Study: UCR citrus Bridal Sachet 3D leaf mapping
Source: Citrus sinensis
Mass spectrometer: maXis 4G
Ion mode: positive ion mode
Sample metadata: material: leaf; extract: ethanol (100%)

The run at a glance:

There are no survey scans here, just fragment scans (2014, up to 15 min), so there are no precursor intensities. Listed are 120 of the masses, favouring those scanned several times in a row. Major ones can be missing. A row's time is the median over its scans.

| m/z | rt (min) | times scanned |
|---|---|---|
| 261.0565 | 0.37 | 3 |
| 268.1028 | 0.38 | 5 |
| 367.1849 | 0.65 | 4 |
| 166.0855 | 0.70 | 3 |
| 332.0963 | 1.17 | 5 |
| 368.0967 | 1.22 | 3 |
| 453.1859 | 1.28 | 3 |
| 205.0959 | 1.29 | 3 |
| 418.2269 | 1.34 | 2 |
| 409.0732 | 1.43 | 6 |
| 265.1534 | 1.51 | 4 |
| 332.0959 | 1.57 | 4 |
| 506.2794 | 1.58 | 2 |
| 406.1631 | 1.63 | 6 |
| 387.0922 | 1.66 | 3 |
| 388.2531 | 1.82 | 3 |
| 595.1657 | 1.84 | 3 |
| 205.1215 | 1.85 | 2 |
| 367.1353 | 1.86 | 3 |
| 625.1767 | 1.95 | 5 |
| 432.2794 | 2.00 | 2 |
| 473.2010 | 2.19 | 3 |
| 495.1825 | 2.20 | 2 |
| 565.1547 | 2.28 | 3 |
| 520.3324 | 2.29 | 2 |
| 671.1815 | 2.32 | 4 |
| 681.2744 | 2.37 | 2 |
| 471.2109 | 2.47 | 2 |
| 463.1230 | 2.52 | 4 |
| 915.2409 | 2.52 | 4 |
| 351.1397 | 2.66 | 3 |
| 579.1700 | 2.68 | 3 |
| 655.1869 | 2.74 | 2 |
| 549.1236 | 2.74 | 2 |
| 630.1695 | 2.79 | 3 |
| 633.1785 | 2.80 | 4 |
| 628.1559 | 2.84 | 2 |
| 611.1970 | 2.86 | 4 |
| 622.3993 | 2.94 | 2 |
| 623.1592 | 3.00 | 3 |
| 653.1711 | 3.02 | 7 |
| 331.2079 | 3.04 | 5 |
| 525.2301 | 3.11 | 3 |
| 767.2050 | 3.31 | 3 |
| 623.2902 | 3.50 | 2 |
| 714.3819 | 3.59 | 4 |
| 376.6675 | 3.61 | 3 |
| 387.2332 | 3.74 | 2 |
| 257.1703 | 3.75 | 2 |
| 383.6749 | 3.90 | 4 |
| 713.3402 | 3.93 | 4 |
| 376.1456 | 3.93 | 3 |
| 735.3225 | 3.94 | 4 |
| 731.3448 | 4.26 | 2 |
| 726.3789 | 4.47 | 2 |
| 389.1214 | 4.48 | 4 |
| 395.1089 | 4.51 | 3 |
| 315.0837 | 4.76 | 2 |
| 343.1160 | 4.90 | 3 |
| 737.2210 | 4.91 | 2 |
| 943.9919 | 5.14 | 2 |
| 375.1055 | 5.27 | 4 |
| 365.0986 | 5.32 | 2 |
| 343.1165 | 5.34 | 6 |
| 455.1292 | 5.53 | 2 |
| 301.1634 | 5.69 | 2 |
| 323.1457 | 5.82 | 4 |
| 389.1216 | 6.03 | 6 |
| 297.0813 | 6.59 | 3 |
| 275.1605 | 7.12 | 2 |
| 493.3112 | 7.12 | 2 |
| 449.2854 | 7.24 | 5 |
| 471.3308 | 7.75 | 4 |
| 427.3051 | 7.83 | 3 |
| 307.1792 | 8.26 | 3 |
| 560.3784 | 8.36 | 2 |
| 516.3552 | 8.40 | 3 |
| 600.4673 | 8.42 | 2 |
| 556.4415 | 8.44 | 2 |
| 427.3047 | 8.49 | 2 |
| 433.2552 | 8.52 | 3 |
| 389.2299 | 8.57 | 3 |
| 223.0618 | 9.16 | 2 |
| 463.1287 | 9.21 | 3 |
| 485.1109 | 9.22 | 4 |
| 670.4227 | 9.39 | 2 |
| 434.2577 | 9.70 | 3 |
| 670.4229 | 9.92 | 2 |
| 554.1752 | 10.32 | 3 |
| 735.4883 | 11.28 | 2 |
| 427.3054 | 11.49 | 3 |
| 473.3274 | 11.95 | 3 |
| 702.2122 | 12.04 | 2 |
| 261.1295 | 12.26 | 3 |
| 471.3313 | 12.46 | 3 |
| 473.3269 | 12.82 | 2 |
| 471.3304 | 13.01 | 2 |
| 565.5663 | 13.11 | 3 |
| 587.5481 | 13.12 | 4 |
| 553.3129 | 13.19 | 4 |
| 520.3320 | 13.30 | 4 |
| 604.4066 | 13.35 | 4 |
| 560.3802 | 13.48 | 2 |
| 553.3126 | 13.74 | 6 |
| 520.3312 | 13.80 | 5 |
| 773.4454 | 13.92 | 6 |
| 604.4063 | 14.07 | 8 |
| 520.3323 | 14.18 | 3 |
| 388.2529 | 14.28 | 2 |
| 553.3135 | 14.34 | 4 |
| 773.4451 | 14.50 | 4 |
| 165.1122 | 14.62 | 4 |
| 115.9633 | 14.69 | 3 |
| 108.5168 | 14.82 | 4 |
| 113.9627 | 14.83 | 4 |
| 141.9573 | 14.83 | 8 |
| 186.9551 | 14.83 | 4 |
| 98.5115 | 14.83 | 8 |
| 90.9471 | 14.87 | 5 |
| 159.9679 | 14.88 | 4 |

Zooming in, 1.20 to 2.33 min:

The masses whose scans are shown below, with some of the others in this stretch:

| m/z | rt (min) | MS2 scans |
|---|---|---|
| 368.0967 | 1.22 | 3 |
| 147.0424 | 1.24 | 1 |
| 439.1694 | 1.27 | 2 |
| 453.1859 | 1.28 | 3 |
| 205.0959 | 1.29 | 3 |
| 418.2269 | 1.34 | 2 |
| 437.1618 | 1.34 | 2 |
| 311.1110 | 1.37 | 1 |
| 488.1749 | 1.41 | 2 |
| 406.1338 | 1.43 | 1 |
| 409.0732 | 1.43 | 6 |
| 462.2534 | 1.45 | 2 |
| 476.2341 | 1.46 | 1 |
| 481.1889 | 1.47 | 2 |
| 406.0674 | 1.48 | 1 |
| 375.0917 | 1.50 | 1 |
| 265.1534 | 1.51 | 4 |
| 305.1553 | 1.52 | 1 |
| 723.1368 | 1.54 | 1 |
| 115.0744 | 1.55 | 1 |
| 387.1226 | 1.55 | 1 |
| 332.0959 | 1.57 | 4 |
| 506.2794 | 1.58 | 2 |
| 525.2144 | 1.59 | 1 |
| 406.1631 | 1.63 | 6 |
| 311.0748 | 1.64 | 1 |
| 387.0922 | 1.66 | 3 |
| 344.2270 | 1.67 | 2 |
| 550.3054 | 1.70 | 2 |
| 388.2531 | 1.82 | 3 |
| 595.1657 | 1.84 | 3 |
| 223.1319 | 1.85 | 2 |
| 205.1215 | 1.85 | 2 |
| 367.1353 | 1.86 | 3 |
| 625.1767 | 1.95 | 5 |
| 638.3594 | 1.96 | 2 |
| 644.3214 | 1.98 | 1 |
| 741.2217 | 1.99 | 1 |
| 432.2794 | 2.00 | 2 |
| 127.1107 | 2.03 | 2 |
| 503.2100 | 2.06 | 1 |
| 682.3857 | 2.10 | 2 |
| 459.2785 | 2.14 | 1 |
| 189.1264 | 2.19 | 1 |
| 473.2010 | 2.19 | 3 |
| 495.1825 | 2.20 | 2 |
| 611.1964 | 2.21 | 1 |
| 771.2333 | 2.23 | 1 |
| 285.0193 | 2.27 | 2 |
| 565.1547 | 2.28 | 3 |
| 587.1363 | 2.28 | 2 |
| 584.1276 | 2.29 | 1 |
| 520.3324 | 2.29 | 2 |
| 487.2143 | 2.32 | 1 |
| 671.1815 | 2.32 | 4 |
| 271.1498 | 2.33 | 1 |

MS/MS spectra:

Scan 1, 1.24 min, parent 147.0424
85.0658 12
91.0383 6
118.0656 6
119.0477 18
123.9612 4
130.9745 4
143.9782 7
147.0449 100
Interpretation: The ion is C9H7O2+. This scan alone may not settle the call.

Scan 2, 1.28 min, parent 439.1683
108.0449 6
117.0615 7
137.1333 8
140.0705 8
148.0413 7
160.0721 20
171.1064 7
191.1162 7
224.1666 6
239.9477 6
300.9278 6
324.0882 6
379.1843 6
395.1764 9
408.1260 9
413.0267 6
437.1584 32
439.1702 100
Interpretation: C20H27N2O9+; most likely C20H26N2O9 as [M+H]+. No structure assigned. This scan alone may not settle the call. Confidence 0.92.
Structure candidates for C20H26N2O9 [M+H]+, most likely first:
- CNCCc1c[nH]c2ccc(OC3OC(COC(=O)CC(=O)O)C(O)C(O)C3O)cc12 (in silico), p=0.16
- none of these, p=0.84
Fragment ions:
- m/z 439.1702 C20H27N2O9+ (precursor)
- m/z 408.1260 C19H22NO9+
- m/z 395.1764 C19H27N2O7+
- m/z 324.0882 C18H14NO5+
- m/z 191.1162 C11H15N2O+
- m/z 140.0705 C7H10NO2+
- m/z 137.1333 C10H17+
- m/z 108.0449 C6H6NO+

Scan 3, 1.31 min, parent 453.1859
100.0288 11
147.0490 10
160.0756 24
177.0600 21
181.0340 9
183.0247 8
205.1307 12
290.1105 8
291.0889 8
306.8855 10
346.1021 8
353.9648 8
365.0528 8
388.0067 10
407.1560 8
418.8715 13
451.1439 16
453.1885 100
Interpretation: C21H29N2O9+; most likely C21H28N2O9 as [M+H]+. No structure assigned. This scan alone may not settle the call. Confidence 0.90.
Structure candidates for C21H28N2O9 [M+H]+, most likely first:
- CN(C)CCc1c[nH]c2ccc(OC3OC(COC(=O)CC(=O)O)C(O)C(O)C3O)cc12 (in silico), p=0.10
- CN(C)CCc1c[nH]c2cccc(OC3OC(COC(=O)CC(=O)O)C(O)C(O)C3O)c12 (in silico), p=0.05
- none of these, p=0.85
Fragment ions:
- m/z 453.1885 C21H29N2O9+ (precursor)
- m/z 183.0247 C3H7N2O7+
- m/z 181.0340 C5H9O7+
- m/z 160.0756 C10H10NO+

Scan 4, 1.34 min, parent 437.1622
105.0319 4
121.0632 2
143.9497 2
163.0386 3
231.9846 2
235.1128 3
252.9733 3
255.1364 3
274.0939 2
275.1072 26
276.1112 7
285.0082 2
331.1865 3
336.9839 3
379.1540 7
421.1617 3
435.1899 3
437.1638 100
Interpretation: C16H30NaO12+; most likely C16H30O12 as [M+Na]+. No structure assigned. Another ion of the same compound would help confirm this. Confidence 0.82.
Fragment ions:
- m/z 437.1638 C16H30NaO12+ (precursor)
- m/z 379.1540 C14H28NaO10+
- m/z 275.1072 C10H20NaO7+
- m/z 163.0386 C9H7O3+

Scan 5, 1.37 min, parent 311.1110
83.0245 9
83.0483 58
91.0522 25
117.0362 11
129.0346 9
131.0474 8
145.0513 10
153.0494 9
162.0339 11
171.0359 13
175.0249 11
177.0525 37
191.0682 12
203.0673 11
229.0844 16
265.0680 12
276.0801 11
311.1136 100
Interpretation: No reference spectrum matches. No formula scored well. Neutral losses: C2H6O to 265.0680, C6H12O6 to 131.0474. Fragments with one fitting formula: 83.0245 C3H3N2O+.

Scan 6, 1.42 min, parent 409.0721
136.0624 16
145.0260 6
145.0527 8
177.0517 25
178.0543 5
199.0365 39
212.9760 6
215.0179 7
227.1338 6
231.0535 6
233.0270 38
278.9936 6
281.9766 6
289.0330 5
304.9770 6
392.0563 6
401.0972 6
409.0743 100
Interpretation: [M+Na]+ of C16H18O11, probably O-Feruloylgalactaric acid, COc1cc(C=CC(=O)OC(C(=O)O)C(O)C(O)C(O)C(=O)O)ccc1O. This scan alone may not settle the call. Confidence 0.80.
Structure candidates for C16H18O11 [M+Na]+, most likely first:
- O-Feruloylgalactaric acid, COc1cc(C=CC(=O)OC(C(=O)O)C(O)C(O)C(O)C(=O)O)ccc1O, p=0.80
- none of these, p=0.20
Fragment ions:
- m/z 409.0743 C16H18NaO11+ (precursor)
- m/z 278.9936 C6H8NaO11+
- m/z 215.0179 C8H7O7+
- m/z 177.0517 C8H10NaO3+
- m/z 145.0260 C7H6NaO2+

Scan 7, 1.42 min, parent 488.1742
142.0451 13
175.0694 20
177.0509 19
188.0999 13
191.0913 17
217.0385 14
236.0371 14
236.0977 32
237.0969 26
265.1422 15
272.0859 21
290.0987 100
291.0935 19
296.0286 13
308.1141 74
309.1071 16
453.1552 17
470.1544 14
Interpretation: Tentative composition C21H30NO12+. This scan alone may not settle the call. Confidence 0.81.
Fragment ions:
- m/z 308.1141 C15H18NO6+
- m/z 265.1422 C15H21O4+
- m/z 237.0969 C9H17O7+
- m/z 236.0371 C7H10NO8+
- m/z 191.0913 C8H15O5+

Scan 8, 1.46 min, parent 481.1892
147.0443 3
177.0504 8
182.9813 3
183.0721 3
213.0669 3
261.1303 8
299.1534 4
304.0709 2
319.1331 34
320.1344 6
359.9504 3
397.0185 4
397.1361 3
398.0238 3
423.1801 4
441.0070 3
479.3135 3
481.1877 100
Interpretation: Tentative composition C18H34NaO13+. Another ion of the same compound would help confirm this. Confidence 0.69.
Fragment ions:
- m/z 481.1877 C18H34NaO13+ (precursor)
- m/z 423.1801 C16H32NaO11+
- m/z 397.1361 C15H25O12+
- m/z 319.1331 C12H24NaO8+
- m/z 147.0443 C9H7O2+

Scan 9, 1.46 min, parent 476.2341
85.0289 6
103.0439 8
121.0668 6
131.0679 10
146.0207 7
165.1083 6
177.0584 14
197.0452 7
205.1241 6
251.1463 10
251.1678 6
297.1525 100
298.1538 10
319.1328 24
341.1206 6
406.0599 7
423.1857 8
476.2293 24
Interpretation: Tentative composition C18H38NO13+. This scan alone may not settle the call. Confidence 0.70.
Fragment ions:
- m/z 476.2293 C18H38NO13+ (precursor)
- m/z 423.1857 C18H31O11+
- m/z 297.1525 C12H25O8+
- m/z 251.1463 C11H23O6+
- m/z 197.0452 C9H9O5+
- m/z 85.0289 C4H5O2+

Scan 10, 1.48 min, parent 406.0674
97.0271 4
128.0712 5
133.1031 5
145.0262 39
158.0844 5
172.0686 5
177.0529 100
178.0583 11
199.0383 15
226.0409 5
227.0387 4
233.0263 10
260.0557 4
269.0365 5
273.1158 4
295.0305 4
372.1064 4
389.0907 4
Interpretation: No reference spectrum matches. Ranked ion formulas (unconfirmed): C15H15F3N3O5S+, score 0.12. Fragments with one fitting formula: 128.0712 C6H10NO2+.

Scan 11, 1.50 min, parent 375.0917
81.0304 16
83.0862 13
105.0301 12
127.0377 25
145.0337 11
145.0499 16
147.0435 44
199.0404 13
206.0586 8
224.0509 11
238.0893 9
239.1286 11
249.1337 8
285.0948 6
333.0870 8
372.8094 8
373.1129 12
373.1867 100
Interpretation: Tentative composition C15H19O11+. This scan alone may not settle the call.

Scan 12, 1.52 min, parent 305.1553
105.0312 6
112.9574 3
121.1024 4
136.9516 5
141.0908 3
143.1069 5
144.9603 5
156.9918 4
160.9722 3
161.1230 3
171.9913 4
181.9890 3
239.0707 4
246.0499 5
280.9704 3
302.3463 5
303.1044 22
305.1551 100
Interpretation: The ion is C12H26NaO7+. Another ion of the same compound would help confirm this.

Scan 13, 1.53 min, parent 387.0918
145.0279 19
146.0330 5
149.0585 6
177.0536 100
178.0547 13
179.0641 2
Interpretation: [M+H]+ of C16H18O11; best candidate, uncertain: O-Feruloylgalactaric acid, COc1cc(C=CC(=O)OC(C(=O)O)C(O)C(O)C(O)C(=O)O)ccc1O. Confidence 0.50.
Structure candidates for C16H18O11 [M+H]+, most likely first:
- O-Feruloylgalactaric acid, COc1cc(C=CC(=O)OC(C(=O)O)C(O)C(O)C(O)C(=O)O)ccc1O, p=0.50
- none of these, p=0.50
Fragment ions:
- m/z 177.0536 C10H9O3+
- m/z 149.0585 C9H9O2+
- m/z 145.0279 C9H5O2+

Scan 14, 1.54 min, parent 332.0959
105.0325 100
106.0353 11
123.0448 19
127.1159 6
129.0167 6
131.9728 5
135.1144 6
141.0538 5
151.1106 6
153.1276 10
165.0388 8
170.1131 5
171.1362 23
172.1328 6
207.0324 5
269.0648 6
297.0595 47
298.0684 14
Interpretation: C13H18NO9+; most likely C13H14O9 as [M+NH4]+. No structure assigned. This scan alone may not settle the call. Confidence 0.90.
Structure candidates for C13H14O9 [M+NH4]+, most likely first:
- 2-benzoyloxy-3,4,5-trihydroxyhexanedioic acid, O=C(OC(C(=O)O)C(O)C(O)C(O)C(=O)O)c1ccccc1, p=0.45
- O=C(OC(C(O)C(=O)O)C(O)C(O)C(=O)O)c1ccccc1 (in silico), p=0.04
- none of these, p=0.51
Fragment ions:
- m/z 297.0595 C13H13O8+
- m/z 269.0648 C12H13O7+
- m/z 165.0388 C5H9O6+
- m/z 153.1276 C10H17O+
- m/z 151.1106 C10H15O+
- m/z 141.0538 C7H9O3+
- m/z 129.0167 C5H5O4+
- m/z 123.0448 C7H7O2+
- m/z 105.0325 C7H5O+

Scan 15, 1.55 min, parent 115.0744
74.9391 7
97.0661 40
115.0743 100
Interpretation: The ion is C6H11O2+. This scan alone may not settle the call.

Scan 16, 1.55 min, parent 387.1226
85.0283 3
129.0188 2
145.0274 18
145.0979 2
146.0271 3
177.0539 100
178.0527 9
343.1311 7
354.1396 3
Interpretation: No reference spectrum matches. Ranked ion formulas (unconfirmed): C16H23N2O7S+, score 0.14.

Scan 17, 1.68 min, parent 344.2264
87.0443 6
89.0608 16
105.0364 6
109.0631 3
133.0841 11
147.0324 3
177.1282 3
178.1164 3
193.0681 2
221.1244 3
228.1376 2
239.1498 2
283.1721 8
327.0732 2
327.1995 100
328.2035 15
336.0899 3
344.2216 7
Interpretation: [M+NH4]+ of C14H30O8: heptaethylene glycol, OCCOCCOCCOCCOCCOCCOCCO. Confidence 0.91.
Structure candidates for C14H30O8 [M+NH4]+, most likely first:
- heptaethylene glycol, OCCOCCOCCOCCOCCOCCOCCO, p=0.91
- none of these, p=0.09
Fragment ions:
- m/z 327.1995 C14H31O8+
- m/z 283.1721 C12H27O7+ (*OCCOCCOCCOCCOCCOCCO)
- m/z 133.0841 C6H13O3+ (*CCOCCOCCO)
- m/z 89.0608 C4H9O2+ (*CCOCCO)
- m/z 87.0443 C4H7O2+

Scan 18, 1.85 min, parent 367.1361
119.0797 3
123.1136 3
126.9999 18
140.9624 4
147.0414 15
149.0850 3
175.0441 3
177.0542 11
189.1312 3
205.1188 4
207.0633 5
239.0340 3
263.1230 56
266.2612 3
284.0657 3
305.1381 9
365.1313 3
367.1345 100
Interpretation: C16H24NaO8+; most likely C16H24O8 as [M+Na]+. No structure assigned. Confidence 0.93. Likely class: Carboxylic acids and derivatives.
Fragment ions:
- m/z 367.1345 C16H24NaO8+ (precursor)
- m/z 263.1230 C13H20NaO4+
- m/z 205.1188 C11H18NaO2+
- m/z 177.0542 C10H9O3+
- m/z 147.0414 C7H8NaO2+
- m/z 126.9999 C3H4NaO4+

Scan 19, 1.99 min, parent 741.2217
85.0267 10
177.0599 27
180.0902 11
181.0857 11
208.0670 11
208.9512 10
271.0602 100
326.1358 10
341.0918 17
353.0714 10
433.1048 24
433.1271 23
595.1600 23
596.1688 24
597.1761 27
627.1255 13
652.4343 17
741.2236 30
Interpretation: The ion is C33H41O19+. Confidence 0.90.
Fragment ions:
- m/z 741.2236 C33H41O19+ (precursor)
- m/z 597.1761 C27H33O15+
- m/z 595.1600 C27H31O15+
- m/z 353.0714 C12H17O12+
- m/z 271.0602 C15H11O5+
- m/z 181.0857 C10H13O3+
- m/z 85.0267 C4H5O2+

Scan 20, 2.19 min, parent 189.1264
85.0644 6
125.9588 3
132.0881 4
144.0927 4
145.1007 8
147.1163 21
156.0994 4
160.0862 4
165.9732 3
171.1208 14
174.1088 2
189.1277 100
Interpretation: Tentative composition C13H17O+. Confidence 0.51.
Structure candidates for C13H16O [M+H]+, most likely first:
- hexacyclo[6.5.0.02,6.03,11.05,10.09,12]tridecan-1-ol, OC12CC3C4C5CC6C(CC1C3C64)C52, p=0.20
- 1-(5,6-dimethyl-4,7-dihydro-1H-inden-2-yl)ethanone, CC(=O)C1=CC2=C(C1)CC(C)=C(C)C2, p=0.04
- 3-(2,4,6-trimethylphenyl)cyclobutan-1-one, Cc1cc(C)c(C2CC(=O)C2)c(C)c1, p=0.04
- 4-(3,4,5-trimethylphenyl)but-3-en-2-one, CC(=O)C=Cc1cc(C)c(C)c(C)c1, p=0.03
- none of these, p=0.69
Fragment ions:
- m/z 189.1277 C13H17O+ (precursor)
- m/z 147.1163 C11H15+
- m/z 145.1007 C11H13+
- m/z 85.0644 C5H9O+

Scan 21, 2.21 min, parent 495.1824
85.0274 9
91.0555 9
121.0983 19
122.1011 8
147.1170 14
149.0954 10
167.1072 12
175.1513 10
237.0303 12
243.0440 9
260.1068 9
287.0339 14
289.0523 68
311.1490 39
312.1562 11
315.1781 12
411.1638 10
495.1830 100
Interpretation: Tentative composition C24H31O11+. This scan alone may not settle the call. Confidence 0.82.
Fragment ions:
- m/z 495.1830 C24H31O11+ (precursor)
- m/z 411.1638 C20H27O9+
- m/z 315.1781 C16H27O6+
- m/z 311.1490 C16H23O6+
- m/z 289.0523 C11H13O9+
- m/z 167.1072 C10H15O2+
- m/z 149.0954 C10H13O+
- m/z 147.1170 C11H15+
- m/z 85.0274 C4H5O2+

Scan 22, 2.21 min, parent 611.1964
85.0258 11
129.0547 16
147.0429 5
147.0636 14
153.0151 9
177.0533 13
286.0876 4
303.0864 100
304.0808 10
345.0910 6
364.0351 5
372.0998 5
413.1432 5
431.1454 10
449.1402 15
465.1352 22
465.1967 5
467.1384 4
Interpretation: [M+H]+ of C28H34O15; probably Hesperidin, COc1ccc(C2CC(=O)c3c(O)cc(OC4OC(COC5OC(C)C(O)C(O)C5O)C(O)C(O)C4O)cc3O2)cc1O or a near isomer. Confidence 0.87.
Structure candidates for C28H34O15 [M+H]+, most likely first:
- Hesperidin, COc1ccc(C2CC(=O)c3c(O)cc(OC4OC(COC5OC(C)C(O)C(O)C5O)C(O)C(O)C4O)cc3O2)cc1O, p=0.46
- Neohesperidin, COc1ccc(C2CC(=O)c3c(O)cc(OC4OC(CO)C(O)C(O)C4OC4OC(C)C(O)C(O)C4O)cc3O2)cc1O, p=0.04
- COc1ccc(C=CC(=O)c2c(O)cc(OC3OC(CO)C(O)C(O)C3OC3OC(C)C(O)C(O)C3O)cc2O)cc1O, p=0.04
- none of these, p=0.46
Fragment ions:
- m/z 465.1352 C22H25O11+
- m/z 449.1402 C22H25O10+
- m/z 431.1454 C26H23O6+
- m/z 413.1432 C19H25O10+
- m/z 303.0864 C16H15O6+
- m/z 177.0533 C10H9O3+
- m/z 147.0636 C6H11O4+
- m/z 147.0429 C9H7O2+
- m/z 129.0547 C6H9O3+

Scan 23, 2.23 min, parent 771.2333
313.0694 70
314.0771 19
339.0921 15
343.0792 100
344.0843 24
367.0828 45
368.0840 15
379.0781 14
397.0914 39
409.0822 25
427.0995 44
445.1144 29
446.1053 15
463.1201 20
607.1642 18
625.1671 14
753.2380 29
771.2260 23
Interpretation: [M+H]+ of C34H42O20; a weak lead is 7-O-[alpha-rhamnosyl-(1->2)-glucosyl]isoscoparin, COc1cc(-c2cc(=O)c3c(O)c(C4OC(CO)C(O)C(O)C4O)c(OC4OC(CO)C(O)C(O)C4OC4OC(C)C(O)C(O)C4O)cc3o2)ccc1O or something close to it. Confidence 0.51.
Fragment ions:
- m/z 771.2260 C34H43O20+ (precursor)
- m/z 463.1201 C22H23O11+
- m/z 427.0995 C22H19O9+
- m/z 397.0914 C21H17O8+
- m/z 379.0781 C21H15O7+
- m/z 343.0792 C18H15O7+
- m/z 339.0921 C12H19O11+
- m/z 313.0694 C17H13O6+

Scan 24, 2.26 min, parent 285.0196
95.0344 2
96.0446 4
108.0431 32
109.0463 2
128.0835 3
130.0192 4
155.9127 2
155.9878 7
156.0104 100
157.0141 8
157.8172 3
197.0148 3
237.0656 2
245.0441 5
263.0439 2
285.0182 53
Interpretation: [M+H]+ of C10H9ClN4O2S, probably Sulfachloropyridazine, Nc1ccc(S(=O)(=O)Nc2ccc(Cl)nn2)cc1. Confidence 0.80.
Structure candidates for C10H9ClN4O2S [M+H]+, most likely first:
- Sulfachloropyridazine, Nc1ccc(S(=O)(=O)Nc2ccc(Cl)nn2)cc1, p=0.80
- Sulfaclozine, Nc1ccc(S(=O)(=O)Nc2cncc(Cl)n2)cc1, p=0.05
- none of these, p=0.15
Fragment ions:
- m/z 285.0182 C10H10ClN4O2S+ (precursor)
- m/z 156.0104 C6H6NO2S+ (*S(=O)(=O)c1ccc(N)cc1)
- m/z 108.0431 C6H6NO+
- m/z 96.0446 C5H6NO+

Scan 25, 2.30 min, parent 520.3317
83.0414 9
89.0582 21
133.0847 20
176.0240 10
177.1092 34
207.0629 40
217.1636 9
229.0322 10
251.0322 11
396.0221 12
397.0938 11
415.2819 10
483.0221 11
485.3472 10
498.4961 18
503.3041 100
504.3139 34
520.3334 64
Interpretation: [M+NH4]+ of C22H46O12; best candidate, uncertain: undecaethylene glycol, OCCOCCOCCOCCOCCOCCOCCOCCOCCOCCOCCO. This scan alone may not settle the call. Confidence 0.56.
Structure candidates for C22H46O12 [M+NH4]+, most likely first:
- undecaethylene glycol, OCCOCCOCCOCCOCCOCCOCCOCCOCCOCCOCCO, p=0.56
- none of these, p=0.44
Fragment ions:
- m/z 520.3334 C22H50NO12+ (precursor)
- m/z 503.3041 C22H47O12+
- m/z 229.0322 C9H9O7+
- m/z 207.0629 C11H11O4+
- m/z 133.0847 C6H13O3+
- m/z 89.0582 C4H9O2+

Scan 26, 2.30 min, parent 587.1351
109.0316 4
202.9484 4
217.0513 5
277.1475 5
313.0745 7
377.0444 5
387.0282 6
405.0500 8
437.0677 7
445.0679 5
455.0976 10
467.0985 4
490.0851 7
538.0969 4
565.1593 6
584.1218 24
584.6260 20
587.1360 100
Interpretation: Tentative composition C26H28NaO14+. This scan alone may not settle the call.

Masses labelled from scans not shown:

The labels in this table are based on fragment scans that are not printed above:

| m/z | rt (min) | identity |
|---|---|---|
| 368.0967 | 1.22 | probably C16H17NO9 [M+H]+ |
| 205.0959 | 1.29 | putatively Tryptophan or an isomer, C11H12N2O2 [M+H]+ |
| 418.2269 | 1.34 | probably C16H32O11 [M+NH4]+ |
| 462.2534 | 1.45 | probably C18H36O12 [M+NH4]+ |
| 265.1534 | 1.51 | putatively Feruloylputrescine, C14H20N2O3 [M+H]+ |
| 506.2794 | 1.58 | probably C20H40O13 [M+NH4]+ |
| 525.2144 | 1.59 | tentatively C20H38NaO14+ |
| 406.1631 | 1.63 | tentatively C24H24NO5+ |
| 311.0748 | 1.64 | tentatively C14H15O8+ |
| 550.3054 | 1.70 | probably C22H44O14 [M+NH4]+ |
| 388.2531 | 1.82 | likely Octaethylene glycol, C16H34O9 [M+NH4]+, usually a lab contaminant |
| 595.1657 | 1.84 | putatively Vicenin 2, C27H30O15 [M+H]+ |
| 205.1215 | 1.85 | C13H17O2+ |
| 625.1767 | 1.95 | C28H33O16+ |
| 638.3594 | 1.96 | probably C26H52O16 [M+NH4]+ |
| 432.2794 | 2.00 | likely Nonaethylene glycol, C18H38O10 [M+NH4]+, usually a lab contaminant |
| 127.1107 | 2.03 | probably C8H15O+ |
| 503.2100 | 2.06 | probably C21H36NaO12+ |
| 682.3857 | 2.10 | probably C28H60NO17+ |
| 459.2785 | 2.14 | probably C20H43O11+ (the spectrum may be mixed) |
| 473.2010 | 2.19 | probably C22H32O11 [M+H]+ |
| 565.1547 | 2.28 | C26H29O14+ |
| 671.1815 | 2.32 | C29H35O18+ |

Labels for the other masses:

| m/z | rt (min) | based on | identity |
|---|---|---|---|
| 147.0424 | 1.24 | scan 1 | probably C9H7O2+ |
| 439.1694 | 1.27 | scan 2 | probably C20H26N2O9 [M+H]+ |
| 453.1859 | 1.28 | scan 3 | probably C21H28N2O9 [M+H]+ |
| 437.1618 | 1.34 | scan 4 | probably C16H30O12 [M+Na]+ |
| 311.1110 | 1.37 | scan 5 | not assigned |
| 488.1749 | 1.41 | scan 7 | tentatively C21H30NO12+ |
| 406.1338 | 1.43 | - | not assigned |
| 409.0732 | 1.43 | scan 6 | likely O-Feruloylgalactaric acid, C16H18O11 [M+Na]+ |
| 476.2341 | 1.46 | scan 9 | tentatively C18H38NO13+ |
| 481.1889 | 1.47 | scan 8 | tentatively C18H34NaO13+ |
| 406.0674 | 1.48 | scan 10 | not assigned |
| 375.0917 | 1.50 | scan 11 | tentatively C15H19O11+ |
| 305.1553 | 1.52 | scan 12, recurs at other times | probably C12H26NaO7+ (perhaps background, or a peak's tail) |
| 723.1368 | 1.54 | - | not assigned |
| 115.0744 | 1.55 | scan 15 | probably C6H11O2+ |
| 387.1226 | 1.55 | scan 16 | not assigned |
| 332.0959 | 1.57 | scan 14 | probably C13H14O9 [M+NH4]+ |
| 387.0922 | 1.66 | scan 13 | tentatively O-Feruloylgalactaric acid, C16H18O11 [M+H]+ |
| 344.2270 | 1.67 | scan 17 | heptaethylene glycol, C14H30O8 [M+NH4]+, usually a lab contaminant |
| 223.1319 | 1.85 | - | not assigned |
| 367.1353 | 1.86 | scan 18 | probably C16H24O8 [M+Na]+ |
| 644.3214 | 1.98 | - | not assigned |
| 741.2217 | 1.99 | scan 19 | C33H41O19+ |
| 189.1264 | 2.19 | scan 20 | tentatively C13H17O+ |
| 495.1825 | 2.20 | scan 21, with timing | tentatively C24H31O11+, though it may just be [M+Na]+ of the molecule that gives 473.2010 (C22H32O11) |
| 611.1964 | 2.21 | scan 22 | likely Hesperidin or an isomer, C28H34O15 [M+H]+ |
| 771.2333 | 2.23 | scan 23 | tentatively 7-O-[alpha-rhamnosyl-(1->2)-glucosyl]isoscoparin or an isomer, C34H42O20 [M+H]+ |
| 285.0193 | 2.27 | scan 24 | likely Sulfachloropyridazine, C10H9ClN4O2S [M+H]+, often an added standard |
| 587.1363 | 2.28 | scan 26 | tentatively C26H28NaO14+ |
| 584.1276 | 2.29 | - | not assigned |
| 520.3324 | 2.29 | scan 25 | tentatively undecaethylene glycol, C22H46O12 [M+NH4]+, usually a lab contaminant |
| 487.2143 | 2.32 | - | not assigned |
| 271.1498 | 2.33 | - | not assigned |